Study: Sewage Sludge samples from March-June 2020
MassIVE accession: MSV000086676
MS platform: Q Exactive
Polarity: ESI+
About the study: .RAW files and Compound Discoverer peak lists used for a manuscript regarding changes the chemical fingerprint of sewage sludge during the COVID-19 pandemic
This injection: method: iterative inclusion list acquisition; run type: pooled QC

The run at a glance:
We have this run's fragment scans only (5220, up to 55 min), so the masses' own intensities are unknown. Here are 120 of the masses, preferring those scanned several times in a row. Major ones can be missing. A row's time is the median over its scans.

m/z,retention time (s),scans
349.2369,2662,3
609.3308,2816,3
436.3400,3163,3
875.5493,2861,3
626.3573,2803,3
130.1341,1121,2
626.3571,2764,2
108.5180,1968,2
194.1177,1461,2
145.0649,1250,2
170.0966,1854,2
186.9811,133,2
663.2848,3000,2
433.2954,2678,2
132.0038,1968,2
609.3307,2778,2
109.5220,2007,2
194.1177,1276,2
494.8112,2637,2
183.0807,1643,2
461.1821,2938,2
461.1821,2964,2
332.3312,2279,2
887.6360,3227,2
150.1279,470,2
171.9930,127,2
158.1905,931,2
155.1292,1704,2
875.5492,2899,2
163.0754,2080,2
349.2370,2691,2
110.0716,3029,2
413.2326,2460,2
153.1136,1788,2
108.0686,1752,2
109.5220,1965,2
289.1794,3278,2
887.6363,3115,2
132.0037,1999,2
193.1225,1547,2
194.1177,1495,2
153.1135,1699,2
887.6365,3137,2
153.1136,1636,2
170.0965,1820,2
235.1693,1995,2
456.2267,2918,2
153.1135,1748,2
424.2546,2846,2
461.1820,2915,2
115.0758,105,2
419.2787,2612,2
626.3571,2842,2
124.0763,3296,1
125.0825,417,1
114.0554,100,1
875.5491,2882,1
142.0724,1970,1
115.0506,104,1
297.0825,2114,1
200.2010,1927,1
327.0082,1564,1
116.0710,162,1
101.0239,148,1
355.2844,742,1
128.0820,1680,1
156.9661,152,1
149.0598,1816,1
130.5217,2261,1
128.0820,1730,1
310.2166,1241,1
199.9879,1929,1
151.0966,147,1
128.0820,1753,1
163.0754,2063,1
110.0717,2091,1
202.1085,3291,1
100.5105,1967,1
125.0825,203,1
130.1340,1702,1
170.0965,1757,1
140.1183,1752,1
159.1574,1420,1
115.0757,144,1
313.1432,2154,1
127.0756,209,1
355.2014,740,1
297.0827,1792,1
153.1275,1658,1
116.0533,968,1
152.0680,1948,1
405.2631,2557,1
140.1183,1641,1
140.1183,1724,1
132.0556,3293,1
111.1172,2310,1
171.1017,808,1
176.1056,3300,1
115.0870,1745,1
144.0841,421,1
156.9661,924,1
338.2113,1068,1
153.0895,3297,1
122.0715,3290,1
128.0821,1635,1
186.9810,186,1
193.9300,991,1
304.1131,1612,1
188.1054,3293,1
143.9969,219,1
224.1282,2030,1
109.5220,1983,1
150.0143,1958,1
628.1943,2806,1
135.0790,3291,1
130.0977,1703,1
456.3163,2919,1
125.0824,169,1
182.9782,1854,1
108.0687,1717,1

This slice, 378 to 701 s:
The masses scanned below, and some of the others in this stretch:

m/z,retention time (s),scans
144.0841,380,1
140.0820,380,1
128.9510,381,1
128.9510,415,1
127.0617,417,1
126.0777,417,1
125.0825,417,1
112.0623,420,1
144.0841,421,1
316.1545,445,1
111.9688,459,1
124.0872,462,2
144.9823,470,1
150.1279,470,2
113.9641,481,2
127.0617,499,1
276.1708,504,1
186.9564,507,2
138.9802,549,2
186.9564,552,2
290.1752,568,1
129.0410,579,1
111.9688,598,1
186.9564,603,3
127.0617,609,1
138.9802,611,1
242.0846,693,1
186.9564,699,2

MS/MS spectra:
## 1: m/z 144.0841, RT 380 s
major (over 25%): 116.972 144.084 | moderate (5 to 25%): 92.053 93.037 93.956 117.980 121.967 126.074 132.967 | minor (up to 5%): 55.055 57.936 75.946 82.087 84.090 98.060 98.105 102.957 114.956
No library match. Formula: undetermined. Neutral losses: H2O to 126.074.

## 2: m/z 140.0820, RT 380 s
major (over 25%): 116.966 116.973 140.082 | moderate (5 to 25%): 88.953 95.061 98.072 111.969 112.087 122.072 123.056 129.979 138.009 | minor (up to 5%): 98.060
Ion C6H10N3O+, likely [M+H]+ of C6H9N3O; structure open.

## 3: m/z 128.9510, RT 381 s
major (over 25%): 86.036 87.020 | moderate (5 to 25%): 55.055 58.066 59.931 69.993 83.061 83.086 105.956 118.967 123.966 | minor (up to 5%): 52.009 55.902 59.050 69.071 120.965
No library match. Formula: undetermined.

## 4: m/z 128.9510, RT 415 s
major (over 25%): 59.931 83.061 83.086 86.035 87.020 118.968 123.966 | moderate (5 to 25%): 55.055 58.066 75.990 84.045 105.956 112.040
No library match. Formula: undetermined.

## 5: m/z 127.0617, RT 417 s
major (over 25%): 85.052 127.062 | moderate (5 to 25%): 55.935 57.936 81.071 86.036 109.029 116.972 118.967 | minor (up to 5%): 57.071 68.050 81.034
Ion formula probably C4H7N4O+.

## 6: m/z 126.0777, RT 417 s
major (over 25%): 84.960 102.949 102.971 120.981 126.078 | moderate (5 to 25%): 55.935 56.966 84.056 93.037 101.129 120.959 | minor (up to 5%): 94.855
Ion formula probably C4H8N5+. Much of the strong signal is not assigned to this ion.

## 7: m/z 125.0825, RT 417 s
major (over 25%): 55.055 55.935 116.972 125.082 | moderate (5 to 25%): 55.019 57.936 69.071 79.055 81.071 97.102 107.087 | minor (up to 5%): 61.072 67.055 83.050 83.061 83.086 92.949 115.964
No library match. Formula: undetermined. By mass alone: 81.071 C6H9+, 79.055 C6H7+, 69.071 C5H9+.

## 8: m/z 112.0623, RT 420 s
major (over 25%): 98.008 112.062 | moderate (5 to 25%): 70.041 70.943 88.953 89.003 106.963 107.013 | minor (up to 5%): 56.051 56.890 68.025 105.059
Ion formula probably C3H6N5+.

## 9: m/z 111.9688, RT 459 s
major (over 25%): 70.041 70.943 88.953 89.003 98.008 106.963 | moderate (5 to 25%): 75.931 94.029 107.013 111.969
Likely inorganic or metal-containing ion.

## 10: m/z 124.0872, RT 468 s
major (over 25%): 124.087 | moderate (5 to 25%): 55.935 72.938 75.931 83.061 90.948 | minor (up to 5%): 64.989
Likely inorganic or metal-containing ion. This scan alone may not settle the call.

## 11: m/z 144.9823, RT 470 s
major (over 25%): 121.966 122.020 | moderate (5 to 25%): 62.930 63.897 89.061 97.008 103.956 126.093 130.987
Likely inorganic or metal-containing ion.

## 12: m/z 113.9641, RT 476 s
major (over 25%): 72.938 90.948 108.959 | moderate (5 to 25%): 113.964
Reads as iron adduct ion (FeC2H4NO+).

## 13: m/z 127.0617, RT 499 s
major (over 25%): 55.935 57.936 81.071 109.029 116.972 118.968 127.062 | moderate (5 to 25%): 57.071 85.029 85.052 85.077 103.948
Ion formula probably C4H7N4O+.

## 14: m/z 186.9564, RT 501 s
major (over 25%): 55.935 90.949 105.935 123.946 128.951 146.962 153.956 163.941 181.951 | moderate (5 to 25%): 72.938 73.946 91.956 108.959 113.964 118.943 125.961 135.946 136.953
Likely inorganic or metal-containing ion.

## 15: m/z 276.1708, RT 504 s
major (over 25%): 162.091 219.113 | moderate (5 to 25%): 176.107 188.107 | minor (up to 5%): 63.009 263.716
Likely Physostigmine, CNC(=O)Oc1ccc2c(c1)C1(C)CCN(C)C1N2C (C15H21N3O2, [M+H]+). Class: Indoles and derivatives.
Assigned peaks:
  m/z 219.113 C12H15N2O2+ (C3H7N lost)
  m/z 188.107 C12H14NO+ (C3H8N2O lost)
  m/z 162.091 C10H12NO+ (C5H10N2O lost)
Structure candidates for C15H21N3O2 [M+H]+, most likely first:
  Physostigmine, CNC(=O)Oc1ccc2c(c1)C1(C)CCN(C)C1N2C, p=0.84
  not listed, p=0.16

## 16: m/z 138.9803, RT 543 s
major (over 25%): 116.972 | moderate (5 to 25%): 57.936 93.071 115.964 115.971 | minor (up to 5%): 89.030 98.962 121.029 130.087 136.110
Reads as nickel adduct ion (NiC4H5N2+).

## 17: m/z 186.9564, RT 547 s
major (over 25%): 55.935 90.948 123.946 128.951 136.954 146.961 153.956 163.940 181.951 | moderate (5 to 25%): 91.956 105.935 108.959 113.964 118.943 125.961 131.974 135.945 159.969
Likely inorganic or metal-containing ion.

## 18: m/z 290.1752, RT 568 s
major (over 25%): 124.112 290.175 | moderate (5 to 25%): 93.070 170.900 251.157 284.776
Ion formula C17H24NO3+; adduct and structure open.
Assigned peaks:
  m/z 290.175 C17H24NO3+ (precursor)
  m/z 124.112 C8H14N+ (C9H10O3 lost)
  m/z 93.070 C7H9+ (C10H15NO3 lost)

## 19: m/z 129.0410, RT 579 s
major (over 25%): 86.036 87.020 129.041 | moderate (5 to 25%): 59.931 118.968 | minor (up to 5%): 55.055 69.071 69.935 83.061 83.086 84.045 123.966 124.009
Tentatively Terbuthylazine-TP MT24 (LM1), Nc1nc(O)nc(O)n1 or a related isomer (C3H4N4O2, [M+H]+). Class: Triazines.
Assigned peaks:
  m/z 129.041 C3H5N4O2+ (precursor)
  m/z 87.020 C2H3N2O2+ (CH2N2 lost)
Structure candidates for C3H4N4O2 [M+H]+, most likely first:
  Terbuthylazine-TP MT24 (LM1), Nc1nc(O)nc(O)n1, p=0.46
  N=c1nc(O)ncn1O (in silico), p=0.03
  not listed, p=0.51

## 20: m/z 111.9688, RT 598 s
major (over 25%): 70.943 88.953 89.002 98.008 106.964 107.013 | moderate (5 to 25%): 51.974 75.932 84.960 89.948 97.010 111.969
Likely inorganic or metal-containing ion. This scan alone may not settle the call.

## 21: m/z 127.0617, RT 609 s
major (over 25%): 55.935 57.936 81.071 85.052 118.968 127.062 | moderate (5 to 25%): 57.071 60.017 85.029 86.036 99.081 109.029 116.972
Ion formula probably C4H7N4O+.

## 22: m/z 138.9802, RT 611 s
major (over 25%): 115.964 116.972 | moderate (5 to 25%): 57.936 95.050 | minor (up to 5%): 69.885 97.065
Likely inorganic or metal-containing ion.

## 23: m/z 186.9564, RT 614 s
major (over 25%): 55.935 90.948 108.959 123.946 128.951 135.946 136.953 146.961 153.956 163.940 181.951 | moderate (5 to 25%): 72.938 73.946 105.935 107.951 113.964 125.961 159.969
Likely inorganic or metal-containing ion.

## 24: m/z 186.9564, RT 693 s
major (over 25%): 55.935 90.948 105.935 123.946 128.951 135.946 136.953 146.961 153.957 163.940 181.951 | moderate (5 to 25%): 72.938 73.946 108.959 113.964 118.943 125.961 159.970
Likely inorganic or metal-containing ion.

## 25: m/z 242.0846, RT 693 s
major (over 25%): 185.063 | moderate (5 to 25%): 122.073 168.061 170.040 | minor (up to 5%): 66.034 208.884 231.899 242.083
Ion formula C11H16NO3S+; adduct and structure open. Class: Benzene and substituted derivatives.
Assigned peaks:
  m/z 242.083 C11H16NO3S+ (precursor)
  m/z 185.063 C9H13O2S+ (C2H3NO lost)
  m/z 170.040 C8H10O2S+•
  m/z 168.061 C9H12OS+•
  m/z 122.073 C8H10O+•

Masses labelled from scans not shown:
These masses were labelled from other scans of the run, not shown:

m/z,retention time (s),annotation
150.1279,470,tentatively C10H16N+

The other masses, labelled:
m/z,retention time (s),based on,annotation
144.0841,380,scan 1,unassigned
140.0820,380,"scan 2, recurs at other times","probably C6H9N3O [M+H]+ (perhaps background, or a peak's tail)"
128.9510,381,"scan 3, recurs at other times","unassigned (perhaps background, or a peak's tail)"
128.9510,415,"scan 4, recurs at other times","unassigned (perhaps background, or a peak's tail)"
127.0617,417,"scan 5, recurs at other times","tentatively C4H7N4O+ (perhaps background, or a peak's tail)"
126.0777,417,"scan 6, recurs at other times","tentatively C4H8N5+ (the spectrum may be mixed) (perhaps background, or a peak's tail)"
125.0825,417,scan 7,unassigned
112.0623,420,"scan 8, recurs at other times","tentatively C3H6N5+ (perhaps background, or a peak's tail)"
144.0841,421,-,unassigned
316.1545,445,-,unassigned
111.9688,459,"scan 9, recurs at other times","probably an inorganic or metal-containing ion (perhaps background, or a peak's tail)"
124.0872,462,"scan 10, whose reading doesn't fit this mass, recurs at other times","unassigned (perhaps background, or a peak's tail)"
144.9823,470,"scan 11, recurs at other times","probably an inorganic or metal-containing ion (perhaps background, or a peak's tail)"
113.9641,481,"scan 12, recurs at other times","probably an iron adduct ion (perhaps background, or a peak's tail)"
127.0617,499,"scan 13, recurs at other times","tentatively C4H7N4O+ (perhaps background, or a peak's tail)"
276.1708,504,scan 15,"likely Physostigmine, C15H21N3O2 [M+H]+"
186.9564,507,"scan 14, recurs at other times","probably an inorganic or metal-containing ion (perhaps background, or a peak's tail)"
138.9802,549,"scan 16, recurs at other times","probably a nickel adduct ion (perhaps background, or a peak's tail)"
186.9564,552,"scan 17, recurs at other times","probably an inorganic or metal-containing ion (perhaps background, or a peak's tail)"
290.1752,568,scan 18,C17H24NO3+
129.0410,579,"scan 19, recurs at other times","tentatively Terbuthylazine-TP MT24 (LM1) or an isomer, C3H4N4O2 [M+H]+ (perhaps background, or a peak's tail)"
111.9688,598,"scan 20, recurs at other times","probably an inorganic or metal-containing ion (perhaps background, or a peak's tail)"
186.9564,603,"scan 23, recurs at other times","probably an inorganic or metal-containing ion (perhaps background, or a peak's tail)"
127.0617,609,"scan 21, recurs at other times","tentatively C4H7N4O+ (perhaps background, or a peak's tail)"
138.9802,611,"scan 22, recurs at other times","probably an inorganic or metal-containing ion (perhaps background, or a peak's tail)"
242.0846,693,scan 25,C11H16NO3S+
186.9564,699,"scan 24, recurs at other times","probably an inorganic or metal-containing ion (perhaps background, or a peak's tail)"